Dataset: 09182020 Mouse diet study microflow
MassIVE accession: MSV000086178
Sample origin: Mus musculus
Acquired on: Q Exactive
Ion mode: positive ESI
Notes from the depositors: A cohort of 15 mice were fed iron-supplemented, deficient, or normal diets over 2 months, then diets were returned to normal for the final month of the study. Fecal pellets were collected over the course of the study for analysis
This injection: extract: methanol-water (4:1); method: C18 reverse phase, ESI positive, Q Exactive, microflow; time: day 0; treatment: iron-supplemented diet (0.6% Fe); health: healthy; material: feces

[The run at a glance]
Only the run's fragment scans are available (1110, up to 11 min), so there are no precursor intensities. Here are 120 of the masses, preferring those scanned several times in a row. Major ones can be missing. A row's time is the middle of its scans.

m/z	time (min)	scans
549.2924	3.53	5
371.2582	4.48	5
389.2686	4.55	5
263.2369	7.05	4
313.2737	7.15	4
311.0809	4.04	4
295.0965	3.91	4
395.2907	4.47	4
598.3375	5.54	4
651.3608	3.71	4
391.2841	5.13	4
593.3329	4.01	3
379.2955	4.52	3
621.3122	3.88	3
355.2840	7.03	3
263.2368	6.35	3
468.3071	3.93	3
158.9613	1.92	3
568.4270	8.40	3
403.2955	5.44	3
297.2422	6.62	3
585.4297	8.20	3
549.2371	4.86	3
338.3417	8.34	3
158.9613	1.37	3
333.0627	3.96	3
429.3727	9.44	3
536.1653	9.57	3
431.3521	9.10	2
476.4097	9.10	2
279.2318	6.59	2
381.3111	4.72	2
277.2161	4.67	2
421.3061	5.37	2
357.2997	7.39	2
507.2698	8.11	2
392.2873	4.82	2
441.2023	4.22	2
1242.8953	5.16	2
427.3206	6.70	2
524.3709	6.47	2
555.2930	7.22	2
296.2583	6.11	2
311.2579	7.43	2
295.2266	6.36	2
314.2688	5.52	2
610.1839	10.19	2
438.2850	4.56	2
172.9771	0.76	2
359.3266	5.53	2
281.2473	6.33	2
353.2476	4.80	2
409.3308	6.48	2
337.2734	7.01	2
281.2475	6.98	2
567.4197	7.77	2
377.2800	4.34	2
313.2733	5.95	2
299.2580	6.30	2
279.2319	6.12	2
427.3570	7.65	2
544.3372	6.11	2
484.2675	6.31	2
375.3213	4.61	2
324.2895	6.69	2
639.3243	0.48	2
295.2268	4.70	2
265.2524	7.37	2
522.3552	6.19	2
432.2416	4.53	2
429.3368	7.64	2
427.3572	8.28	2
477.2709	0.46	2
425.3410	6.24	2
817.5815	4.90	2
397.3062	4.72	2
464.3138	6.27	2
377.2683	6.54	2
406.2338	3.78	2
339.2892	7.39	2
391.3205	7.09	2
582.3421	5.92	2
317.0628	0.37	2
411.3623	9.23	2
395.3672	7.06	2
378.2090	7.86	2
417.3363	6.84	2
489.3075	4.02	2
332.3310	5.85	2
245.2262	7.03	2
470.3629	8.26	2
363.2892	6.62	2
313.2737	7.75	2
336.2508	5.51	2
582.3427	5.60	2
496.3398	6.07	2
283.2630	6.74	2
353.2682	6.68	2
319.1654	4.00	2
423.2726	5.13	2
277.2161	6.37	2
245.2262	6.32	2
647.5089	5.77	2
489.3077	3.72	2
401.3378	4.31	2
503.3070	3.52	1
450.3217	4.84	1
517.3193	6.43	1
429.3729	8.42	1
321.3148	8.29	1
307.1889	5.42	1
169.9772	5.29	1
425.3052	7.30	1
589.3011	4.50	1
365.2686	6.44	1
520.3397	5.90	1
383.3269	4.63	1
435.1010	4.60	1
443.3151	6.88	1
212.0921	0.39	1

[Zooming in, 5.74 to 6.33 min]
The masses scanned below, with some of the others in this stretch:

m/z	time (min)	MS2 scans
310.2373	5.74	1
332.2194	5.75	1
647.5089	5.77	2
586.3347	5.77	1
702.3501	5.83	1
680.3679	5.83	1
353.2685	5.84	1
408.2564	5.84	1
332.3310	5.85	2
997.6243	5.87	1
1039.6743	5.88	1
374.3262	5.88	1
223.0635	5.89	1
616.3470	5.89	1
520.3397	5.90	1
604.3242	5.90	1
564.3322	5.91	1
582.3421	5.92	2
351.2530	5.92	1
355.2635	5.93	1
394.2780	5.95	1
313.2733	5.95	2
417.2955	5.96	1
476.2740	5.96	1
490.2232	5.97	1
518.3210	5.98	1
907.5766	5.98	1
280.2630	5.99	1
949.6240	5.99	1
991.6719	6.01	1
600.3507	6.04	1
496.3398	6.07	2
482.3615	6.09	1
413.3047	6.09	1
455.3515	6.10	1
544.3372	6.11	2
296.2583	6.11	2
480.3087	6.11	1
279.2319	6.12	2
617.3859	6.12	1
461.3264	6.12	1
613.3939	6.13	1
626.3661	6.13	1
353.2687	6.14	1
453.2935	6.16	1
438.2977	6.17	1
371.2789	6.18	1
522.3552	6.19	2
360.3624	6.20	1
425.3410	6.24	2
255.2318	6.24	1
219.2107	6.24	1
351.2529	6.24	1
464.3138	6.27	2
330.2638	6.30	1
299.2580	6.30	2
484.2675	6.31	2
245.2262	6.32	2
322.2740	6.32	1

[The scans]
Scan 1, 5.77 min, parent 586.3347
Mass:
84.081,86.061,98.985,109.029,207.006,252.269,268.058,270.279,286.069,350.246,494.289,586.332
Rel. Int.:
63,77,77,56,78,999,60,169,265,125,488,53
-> Fragments with one fitting formula: 109.029 C6H5O2+, 86.061 C4H8NO+, 84.081 C5H10N+.

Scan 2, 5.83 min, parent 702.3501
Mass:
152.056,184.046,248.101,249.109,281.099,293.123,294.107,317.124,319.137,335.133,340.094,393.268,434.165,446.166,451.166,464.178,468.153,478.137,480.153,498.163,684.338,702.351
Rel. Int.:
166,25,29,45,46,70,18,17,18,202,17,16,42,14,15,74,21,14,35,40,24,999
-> Likely formula C33H53N5O8S ([M+Na]+, ion C33H53N5NaO8S+). Confidence 0.75.
Annotated peaks:
- 702.351 C33H53N5NaO8S+ precursor
- 480.153 C18H27N5NaO7S+
- 478.137 C18H25N5NaO7S+
- 468.153 C17H27N5NaO7S+
- 293.123 C11H18N4NaO4+
- 281.099 C9H17N2O8+
- 249.109 C9H17N2O6+
- 248.101 C10H15N3NaO3+
- 184.046 C4H10NO7+

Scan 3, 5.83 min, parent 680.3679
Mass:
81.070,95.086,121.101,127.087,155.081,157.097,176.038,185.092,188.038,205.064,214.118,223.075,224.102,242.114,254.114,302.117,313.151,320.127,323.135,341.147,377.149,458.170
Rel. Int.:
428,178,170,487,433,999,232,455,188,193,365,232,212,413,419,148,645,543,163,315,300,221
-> Elutes with scan 2, and together they fit one molecule, C33H53N5O8S, as [M+Na]+ there and [M+H]+ here. The ion is then C33H54N5O8S+.
Annotated peaks:
- 458.170 C18H28N5O7S+
- 377.149 C14H25N4O6S+
- 341.147 C14H21N4O6+
- 313.151 C13H21N4O5+
- 302.117 C12H20N3O4S+
- 254.114 C11H16N3O4+
- 242.114 C10H16N3O4+
- 188.038 C7H10NO3S+
- 185.092 C8H13N2O3+
- 176.038 C6H10NO3S+
- 157.097 C7H13N2O2+
- 155.081 C7H11N2O2+
- 127.087 C6H11N2O+
- 95.086 C7H11+
- 81.070 C6H9+

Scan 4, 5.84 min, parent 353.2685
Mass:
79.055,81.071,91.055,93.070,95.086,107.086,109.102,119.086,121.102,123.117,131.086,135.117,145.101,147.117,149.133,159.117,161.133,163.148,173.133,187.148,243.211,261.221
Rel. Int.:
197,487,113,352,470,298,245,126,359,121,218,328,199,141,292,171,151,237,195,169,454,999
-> A weak lead: MG 18:3, C21H36O4, [M+H]+. Confidence 0.57.
Annotated peaks:
- 261.221 C18H29O+
- 243.211 C18H27+
- 187.148 C14H19+
- 173.133 C13H17+
- 163.148 C12H19+
- 161.133 C12H17+
- 159.117 C12H15+
- 149.133 C11H17+
- 147.117 C11H15+
- 145.101 C11H13+
- 135.117 C10H15+
- 131.086 C10H11+
- 123.117 C9H15+
- 119.086 C9H11+
- 109.102 C8H13+
- 107.086 C8H11+
- 95.086 C7H11+
- 93.070 C7H9+
- 91.055 C7H7+
- 81.071 C6H9+
- 79.055 C6H7+

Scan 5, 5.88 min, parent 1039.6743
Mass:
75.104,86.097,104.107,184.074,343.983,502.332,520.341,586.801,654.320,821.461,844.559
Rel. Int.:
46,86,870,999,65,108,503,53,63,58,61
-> Tentative composition C52H101N2O14P2+. Confidence 0.84. Class: Glycerophospholipids.
Annotated peaks:
- 654.320 C29H54NO11P2+
- 184.074 C5H15NO4P+
- 104.107 C5H14NO+
- 86.097 C5H12N+

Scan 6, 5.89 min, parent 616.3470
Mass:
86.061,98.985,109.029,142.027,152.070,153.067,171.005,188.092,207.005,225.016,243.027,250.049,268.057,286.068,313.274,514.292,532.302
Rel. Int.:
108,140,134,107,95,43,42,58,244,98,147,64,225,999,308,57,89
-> Likely formula C27H54NO12P ([M+H]+, ion C27H55NO12P+). Confidence 0.83.
Annotated peaks:
- 313.274 C19H37O3+
- 286.068 C8H17NO8P+
- 250.049 C8H13NO6P+
- 243.027 C6H12O8P+
- 225.016 C6H10O7P+
- 188.092 C8H14NO4+
- 171.005 C3H8O6P+
- 152.070 C8H10NO2+
- 142.027 C2H9NO4P+
- 109.029 C6H5O2+
- 98.985 H4O4P+
- 86.061 C4H8NO+
Candidates for C27H54NO12P [M+H]+, with the chance of each:
- CCCCCCCCCCCCCCCC(=O)OCC(O)COC1OC(COP(=O)(O)OCCN)C(O)C(O)C1O (in silico) 0.17
- other 0.83

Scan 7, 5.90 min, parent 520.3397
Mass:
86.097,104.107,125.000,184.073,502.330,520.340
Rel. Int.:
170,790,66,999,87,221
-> lysophosphatidylcholine; LPC 18:2; C26H50NO7P; [M+H]+. The chain is known only by its carbons and double bonds.
Annotated peaks:
- 520.340 C26H51NO7P+ precursor
- 502.330 C26H49NO6P+
- 184.073 C5H15NO4P+
- 125.000 C2H6O4P+
- 104.107 C5H14NO+
- 86.097 C5H12N+

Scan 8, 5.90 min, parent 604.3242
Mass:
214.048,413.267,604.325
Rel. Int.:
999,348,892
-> Likely formula C34H47NO7 ([M+Na]+, ion C34H47NNaO7+). Confidence 0.83.
Annotated peaks:
- 604.325 C34H47NNaO7+ precursor
- 413.267 C24H38NaO4+
- 214.048 C10H9NNaO3+
Candidates for C34H47NO7 [M+Na]+, with the chance of each:
- CC(CCC(=O)O)C1CCC2C3C(O)CC4CC(OC(=O)CC5C(=O)Nc6ccccc65)CCC4(C)C3CC(O)C12C (in silico) 0.17
- other 0.83

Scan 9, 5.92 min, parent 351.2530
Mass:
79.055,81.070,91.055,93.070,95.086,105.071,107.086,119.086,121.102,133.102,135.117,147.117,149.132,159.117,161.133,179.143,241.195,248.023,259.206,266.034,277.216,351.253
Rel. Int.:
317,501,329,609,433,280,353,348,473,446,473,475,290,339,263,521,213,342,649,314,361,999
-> Ion formula C21H35O4+; adduct and structure open. Confidence 1.00.
Annotated peaks:
- 351.253 C21H35O4+ precursor
- 259.206 C18H27O+
- 179.143 C12H19O+
- 161.133 C12H17+
- 159.117 C12H15+
- 149.132 C11H17+
- 147.117 C11H15+
- 135.117 C10H15+
- 133.102 C10H13+
- 119.086 C9H11+
- 107.086 C8H11+
- 105.071 C8H9+
- 95.086 C7H11+
- 93.070 C7H9+
- 91.055 C7H7+
- 81.070 C6H9+
- 79.055 C6H7+

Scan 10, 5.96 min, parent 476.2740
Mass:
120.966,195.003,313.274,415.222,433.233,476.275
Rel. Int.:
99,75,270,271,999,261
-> [M+Na]+ of LPE 16:0, C21H44NO7P; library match, given at the level the spectrum supports. Branching and the place of the chain on the backbone are not determined. (lysophosphatidylethanolamine).
Annotated peaks:
- 476.275 C21H44NNaO7P+ precursor
- 433.233 C19H39NaO7P+
- 415.222 C19H37NaO6P+
- 313.274 C19H37O3+
- 195.003 C3H9NaO6P+

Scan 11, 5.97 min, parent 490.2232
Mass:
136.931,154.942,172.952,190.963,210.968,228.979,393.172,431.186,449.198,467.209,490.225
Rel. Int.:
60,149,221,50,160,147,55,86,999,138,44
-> Formula candidates: C24H37NNaO6S+, score 0.49.

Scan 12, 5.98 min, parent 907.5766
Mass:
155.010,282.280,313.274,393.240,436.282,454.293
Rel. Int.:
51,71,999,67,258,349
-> Comes out with scan 10, and together they fit one molecule, C21H44NO7P, as [M+Na]+ there and [2M+H]+ here. The ion is then C42H89N2O14P2+.
Annotated peaks:
- 454.293 C21H45NO7P+
- 436.282 C21H43NO6P+
- 313.274 C19H37O3+
- 282.280 C18H36NO+

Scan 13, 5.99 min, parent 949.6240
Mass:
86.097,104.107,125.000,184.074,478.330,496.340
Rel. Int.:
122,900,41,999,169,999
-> Fragments with one fitting formula: 104.107 C5H14NO+, 86.097 C5H12N+. Possible markers: 104.107 (choline).

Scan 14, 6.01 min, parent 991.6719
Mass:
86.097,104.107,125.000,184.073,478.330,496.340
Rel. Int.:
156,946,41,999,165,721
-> Ion formula C48H101N2O14P2+; adduct and structure open. Confidence 0.98. Class: Glycerophospholipids.
Annotated peaks:
- 496.340 C24H51NO7P+
- 478.330 C24H49NO6P+
- 184.073 C5H15NO4P+
- 125.000 C2H6O4P+
- 104.107 C5H14NO+
- 86.097 C5H12N+

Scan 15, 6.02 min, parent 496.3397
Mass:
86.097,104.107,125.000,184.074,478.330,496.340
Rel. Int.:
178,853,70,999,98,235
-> [M+H]+ of LPC 16:0, C24H50NO7P (rule-based lipid annotation). Branching and the place of the chain on the backbone are not determined.
Annotated peaks:
- 496.340 C24H51NO7P+ precursor
- 478.330 C24H49NO6P+
- 184.074 C5H15NO4P+
- 125.000 C2H6O4P+
- 104.107 C5H14NO+
- 86.097 C5H12N+

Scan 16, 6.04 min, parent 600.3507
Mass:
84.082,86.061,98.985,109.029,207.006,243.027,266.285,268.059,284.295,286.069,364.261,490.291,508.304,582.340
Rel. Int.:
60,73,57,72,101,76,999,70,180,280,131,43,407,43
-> C27H55NO11P+ fits the precursor's mass; [M+H]+ of C27H54NO11P. Structure not assigned.
Annotated peaks:
- 582.340 C27H53NO10P+
- 508.304 C24H47NO8P+
- 286.069 C8H17NO8P+
- 284.295 C18H38NO+
- 268.059 C8H15NO7P+
- 266.285 C18H36N+
- 243.027 C6H12O8P+
- 207.006 C6H8O6P+
- 109.029 C6H5O2+
- 98.985 H4O4P+
- 86.061 C4H8NO+
- 84.082 C5H10N+

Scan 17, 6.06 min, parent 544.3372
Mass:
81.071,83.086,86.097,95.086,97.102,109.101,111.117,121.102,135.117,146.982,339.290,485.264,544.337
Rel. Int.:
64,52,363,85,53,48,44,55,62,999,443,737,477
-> Likely formula C26H52NO7P ([M+Na]+, ion C26H52NNaO7P+). Confidence 0.95. Class: Glycerophospholipids.
Annotated peaks:
- 544.337 C26H52NNaO7P+ precursor
- 485.264 C23H43NaO7P+
- 339.290 C21H39O3+
- 146.982 C2H5NaO4P+
- 135.117 C10H15+
- 111.117 C8H15+
- 109.101 C8H13+
- 97.102 C7H13+
- 95.086 C7H11+
- 86.097 C5H12N+
- 83.086 C6H11+
- 81.071 C6H9+

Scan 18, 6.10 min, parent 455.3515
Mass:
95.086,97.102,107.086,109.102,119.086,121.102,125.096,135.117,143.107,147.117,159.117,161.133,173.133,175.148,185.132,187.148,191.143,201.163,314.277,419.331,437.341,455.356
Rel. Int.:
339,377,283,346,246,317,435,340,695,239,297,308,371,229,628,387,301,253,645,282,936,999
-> Mass differences fit H2O to 437.341, 2 H2O to 419.331. Fragments with one fitting formula: 173.133 C13H17+, 161.133 C12H17+, 159.117 C12H15+, 147.117 C11H15+, 143.107 C8H15O2+, 135.117 C10H15+, 125.096 C8H13O+, 119.086 C9H11+, 109.102 C8H13+, 107.086 C8H11+, 97.102 C7H13+, 95.086 C7H11+.

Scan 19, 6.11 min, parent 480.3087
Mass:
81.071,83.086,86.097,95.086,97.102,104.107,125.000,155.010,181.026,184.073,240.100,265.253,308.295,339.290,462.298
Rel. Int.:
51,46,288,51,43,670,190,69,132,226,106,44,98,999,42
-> Ion formula C23H47NO7P+; adduct and structure open. Confidence 1.00. Class: Glycerophospholipids.
Annotated peaks:
- 462.298 C23H45NO6P+
- 339.290 C21H39O3+
- 308.295 C20H38NO+
- 265.253 C18H33O+
- 240.100 C8H19NO5P+
- 184.073 C5H15NO4P+
- 181.026 C5H10O5P+
- 155.010 C3H8O5P+
- 125.000 C2H6O4P+
- 104.107 C5H14NO+
- 97.102 C7H13+
- 95.086 C7H11+
- 86.097 C5H12N+
- 83.086 C6H11+
- 81.071 C6H9+

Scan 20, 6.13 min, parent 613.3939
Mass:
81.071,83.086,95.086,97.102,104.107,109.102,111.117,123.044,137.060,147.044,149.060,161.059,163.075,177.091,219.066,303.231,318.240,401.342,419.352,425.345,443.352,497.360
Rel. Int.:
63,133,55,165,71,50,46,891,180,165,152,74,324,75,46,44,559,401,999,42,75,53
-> Likely formula C33H56O10 ([M+H]+, ion C33H57O10+). Confidence 0.91.
Annotated peaks:
- 443.352 C29H47O3+
- 419.352 C27H47O3+
- 401.342 C27H45O2+
- 219.066 C12H11O4+
- 177.091 C11H13O2+
- 163.075 C10H11O2+
- 161.059 C10H9O2+
- 149.060 C9H9O2+
- 147.044 C9H7O2+
- 137.060 C8H9O2+
- 123.044 C7H7O2+
- 111.117 C8H15+
- 109.102 C8H13+
- 97.102 C7H13+
- 95.086 C7H11+
- 83.086 C6H11+
- 81.071 C6H9+

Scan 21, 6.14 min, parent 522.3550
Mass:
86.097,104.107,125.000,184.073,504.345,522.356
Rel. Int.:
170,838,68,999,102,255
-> Appears at about the same time as scan 17, and the two masses fit one molecule, C26H52NO7P, as [M+Na]+ there and [M+H]+ here. lysophosphatidylcholine; LPC 18:1; C26H52NO7P; [M+H]+. The chain is known only by its carbons and double bonds.
Annotated peaks:
- 522.356 C26H53NO7P+ precursor
- 504.345 C26H51NO6P+
- 184.073 C5H15NO4P+
- 125.000 C2H6O4P+
- 104.107 C5H14NO+
- 86.097 C5H12N+

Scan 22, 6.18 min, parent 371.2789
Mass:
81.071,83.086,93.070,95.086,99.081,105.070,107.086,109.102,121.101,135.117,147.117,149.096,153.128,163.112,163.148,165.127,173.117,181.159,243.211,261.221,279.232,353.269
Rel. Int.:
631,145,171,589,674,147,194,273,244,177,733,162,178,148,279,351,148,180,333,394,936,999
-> Likely the lipid MG 18:2;O (C21H38O5, [M+H]+). Confidence 0.71.
Annotated peaks:
- 353.269 C21H37O4+
- 279.232 C18H31O2+
- 261.221 C18H29O+
- 243.211 C18H27+
- 181.159 C12H21O+
- 173.117 C9H17O3+
- 165.127 C11H17O+
- 163.148 C12H19+
- 163.112 C11H15O+
- 153.128 C10H17O+
- 149.096 C10H13O+
- 147.117 C11H15+
- 135.117 C10H15+
- 109.102 C8H13+
- 107.086 C8H11+
- 105.070 C8H9+
- 99.081 C6H11O+
- 95.086 C7H11+
- 93.070 C7H9+
- 83.086 C6H11+
- 81.071 C6H9+

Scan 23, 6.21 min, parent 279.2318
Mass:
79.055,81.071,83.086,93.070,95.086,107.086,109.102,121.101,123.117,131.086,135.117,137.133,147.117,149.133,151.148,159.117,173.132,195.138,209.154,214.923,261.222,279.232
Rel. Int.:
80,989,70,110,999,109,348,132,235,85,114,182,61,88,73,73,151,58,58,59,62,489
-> Lipid FA 18:3 (C18H30O2, [M+H]+), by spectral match. Compound class: fatty acid.
Annotated peaks:
- 279.232 C18H31O2+ precursor
- 261.222 C18H29O+
- 209.154 C13H21O2+
- 195.138 C12H19O2+
- 151.148 C11H19+
- 149.133 C11H17+
- 147.117 C11H15+
- 137.133 C10H17+
- 135.117 C10H15+
- 131.086 C10H11+
- 123.117 C9H15+
- 109.102 C8H13+
- 107.086 C8H11+
- 95.086 C7H11+
- 93.070 C7H9+
- 83.086 C6H11+
- 81.071 C6H9+
- 79.055 C6H7+

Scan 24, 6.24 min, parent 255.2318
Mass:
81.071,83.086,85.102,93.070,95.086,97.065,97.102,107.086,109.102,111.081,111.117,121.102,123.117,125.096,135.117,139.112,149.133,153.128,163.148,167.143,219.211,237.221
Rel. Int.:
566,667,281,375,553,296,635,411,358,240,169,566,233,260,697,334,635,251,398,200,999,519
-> Ion formula C16H31O2+; adduct and structure open. Confidence 1.00. Class: Fatty Acyls.
Annotated peaks:
- 237.221 C16H29O+
- 219.211 C16H27+
- 167.143 C11H19O+
- 153.128 C10H17O+
- 139.112 C9H15O+
- 135.117 C10H15+
- 125.096 C8H13O+
- 123.117 C9H15+
- 111.117 C8H15+
- 111.081 C7H11O+
- 109.102 C8H13+
- 107.086 C8H11+
- 97.102 C7H13+
- 97.065 C6H9O+
- 95.086 C7H11+
- 93.070 C7H9+
- 85.102 C6H13+
- 83.086 C6H11+
- 81.071 C6H9+

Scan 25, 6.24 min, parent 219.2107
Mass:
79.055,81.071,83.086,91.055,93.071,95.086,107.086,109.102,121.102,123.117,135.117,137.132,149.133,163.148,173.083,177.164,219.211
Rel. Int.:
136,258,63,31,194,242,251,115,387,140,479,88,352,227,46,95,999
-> Ion formula C16H27+; adduct and structure open. Confidence 1.00.
Annotated peaks:
- 219.211 C16H27+ precursor
- 177.164 C13H21+
- 163.148 C12H19+
- 149.133 C11H17+
- 137.132 C10H17+
- 135.117 C10H15+
- 123.117 C9H15+
- 109.102 C8H13+
- 107.086 C8H11+
- 95.086 C7H11+
- 93.071 C7H9+
- 91.055 C7H7+
- 83.086 C6H11+
- 81.071 C6H9+
- 79.055 C6H7+

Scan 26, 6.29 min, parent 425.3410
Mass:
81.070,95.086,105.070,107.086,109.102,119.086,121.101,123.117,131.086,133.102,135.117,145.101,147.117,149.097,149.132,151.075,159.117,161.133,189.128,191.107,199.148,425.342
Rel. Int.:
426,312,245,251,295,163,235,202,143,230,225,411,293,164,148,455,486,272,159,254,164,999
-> Ion formula C29H45O2+; adduct and structure open. Confidence 1.00. Class: Steroids and steroid derivatives.
Annotated peaks:
- 425.342 C29H45O2+ precursor
- 199.148 C15H19+
- 191.107 C12H15O2+
- 189.128 C13H17O+
- 161.133 C12H17+
- 159.117 C12H15+
- 151.075 C9H11O2+
- 149.132 C11H17+
- 149.097 C10H13O+
- 147.117 C11H15+
- 145.101 C11H13+
- 135.117 C10H15+
- 133.102 C10H13+
- 131.086 C10H11+
- 123.117 C9H15+
- 119.086 C9H11+
- 109.102 C8H13+
- 107.086 C8H11+
- 105.070 C8H9+
- 95.086 C7H11+
- 81.070 C6H9+

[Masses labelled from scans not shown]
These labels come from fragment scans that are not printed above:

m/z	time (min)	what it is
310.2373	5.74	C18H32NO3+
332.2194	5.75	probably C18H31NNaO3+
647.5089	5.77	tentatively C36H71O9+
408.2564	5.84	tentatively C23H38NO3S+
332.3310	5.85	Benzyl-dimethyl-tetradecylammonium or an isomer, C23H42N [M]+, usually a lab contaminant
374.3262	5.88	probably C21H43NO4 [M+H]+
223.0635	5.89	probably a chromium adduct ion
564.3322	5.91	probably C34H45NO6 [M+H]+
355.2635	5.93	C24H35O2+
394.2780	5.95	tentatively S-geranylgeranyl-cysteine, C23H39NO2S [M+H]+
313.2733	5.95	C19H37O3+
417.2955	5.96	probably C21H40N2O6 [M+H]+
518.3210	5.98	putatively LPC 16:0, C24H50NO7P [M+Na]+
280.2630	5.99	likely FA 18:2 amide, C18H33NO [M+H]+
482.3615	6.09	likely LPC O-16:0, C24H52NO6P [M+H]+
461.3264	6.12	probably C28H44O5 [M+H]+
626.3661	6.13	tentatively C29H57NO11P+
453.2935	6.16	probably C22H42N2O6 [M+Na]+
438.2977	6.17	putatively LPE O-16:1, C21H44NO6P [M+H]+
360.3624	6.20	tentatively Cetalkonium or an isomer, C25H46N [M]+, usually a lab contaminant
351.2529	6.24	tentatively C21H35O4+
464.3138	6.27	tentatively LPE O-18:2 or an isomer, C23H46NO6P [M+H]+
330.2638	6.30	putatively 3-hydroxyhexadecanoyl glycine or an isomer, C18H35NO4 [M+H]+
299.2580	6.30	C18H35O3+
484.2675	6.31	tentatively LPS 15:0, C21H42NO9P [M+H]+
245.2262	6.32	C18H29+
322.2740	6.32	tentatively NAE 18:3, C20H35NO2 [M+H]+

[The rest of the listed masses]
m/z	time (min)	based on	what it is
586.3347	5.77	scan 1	unknown
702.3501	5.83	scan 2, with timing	probably [M+Na]+ of the molecule that gives 680.3679 (C33H53N5O8S)
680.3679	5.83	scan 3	probably C33H53N5O8S [M+H]+
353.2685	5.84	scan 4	tentatively MG 18:3, C21H36O4 [M+H]+
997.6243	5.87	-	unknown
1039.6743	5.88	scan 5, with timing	probably [2M+H]+ of the molecule that gives 520.3397 (LPC 18:2)
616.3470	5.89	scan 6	probably C27H54NO12P [M+H]+
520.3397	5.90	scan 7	LPC 18:2, C26H50NO7P [M+H]+
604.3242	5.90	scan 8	probably C34H47NO7 [M+Na]+
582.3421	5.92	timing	probably [M+H]+ of the molecule that gives 604.3242 (C34H47NO7)
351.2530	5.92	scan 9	C21H35O4+
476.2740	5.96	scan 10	putatively LPE 16:0, C21H44NO7P [M+Na]+
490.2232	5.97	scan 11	unknown
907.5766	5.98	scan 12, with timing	probably [2M+H]+ of the molecule that gives 476.2740 (putatively LPE 16:0)
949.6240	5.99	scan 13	unknown
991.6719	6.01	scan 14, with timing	probably [2M+H]+ of the molecule that gives 496.3398 (LPC 16:0)
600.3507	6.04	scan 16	probably C27H54NO11P [M+H]+
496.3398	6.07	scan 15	LPC 16:0, C24H50NO7P [M+H]+
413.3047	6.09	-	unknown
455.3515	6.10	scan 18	unknown
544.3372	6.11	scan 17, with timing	probably [M+Na]+ of the molecule that gives 522.3552 (LPC 18:1)
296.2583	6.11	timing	probably [M+NH4]+ of the molecule that gives 279.2319 (putatively FA 18:3)
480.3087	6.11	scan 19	C23H47NO7P+
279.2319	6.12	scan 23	putatively FA 18:3, C18H30O2 [M+H]+
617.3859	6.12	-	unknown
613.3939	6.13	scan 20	probably C33H56O10 [M+H]+
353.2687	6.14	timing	probably [M+H-H2O]+ of the molecule that gives 371.2789 (likely MG 18:2;O)
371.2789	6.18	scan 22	likely MG 18:2;O, C21H38O5 [M+H]+
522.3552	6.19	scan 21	LPC 18:1, C26H52NO7P [M+H]+
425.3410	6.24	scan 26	C29H45O2+
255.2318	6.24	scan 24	C16H31O2+
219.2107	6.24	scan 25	C16H27+

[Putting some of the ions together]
- At 5.83 min, 2 masses probably come from one molecule, C33H53N5O8S: 680.3679 [M+H]+ and 702.3501 [M+Na]+.
- At 5.90 min, 2 masses probably come from one molecule, LPC 18:2 (C26H50NO7P): 520.3397 [M+H]+ and 1039.6743 [2M+H]+.
- At 5.90 min, 2 masses probably come from one molecule, C34H47NO7: 604.3242 [M+Na]+ and 582.3421 [M+H]+.
- At 5.96 min, 2 masses probably come from one molecule, putatively LPE 16:0 (C21H44NO7P): 476.2740 [M+Na]+ and 907.5766 [2M+H]+.
- At 6.07 min, 2 masses probably come from one molecule, LPC 16:0 (C24H50NO7P): 496.3398 [M+H]+ and 991.6719 [2M+H]+.
- At 6.12 min, 2 masses probably come from one molecule, putatively FA 18:3 (C18H30O2): 279.2319 [M+H]+ and 296.2583 [M+NH4]+.
- At 6.18 min, 2 masses probably come from one molecule, likely MG 18:2;O (C21H38O5): 371.2789 [M+H]+ and 353.2687 [M+H-H2O]+.
- At 6.19 min, 2 masses probably come from one molecule, LPC 18:1 (C26H52NO7P): 522.3552 [M+H]+ and 544.3372 [M+Na]+.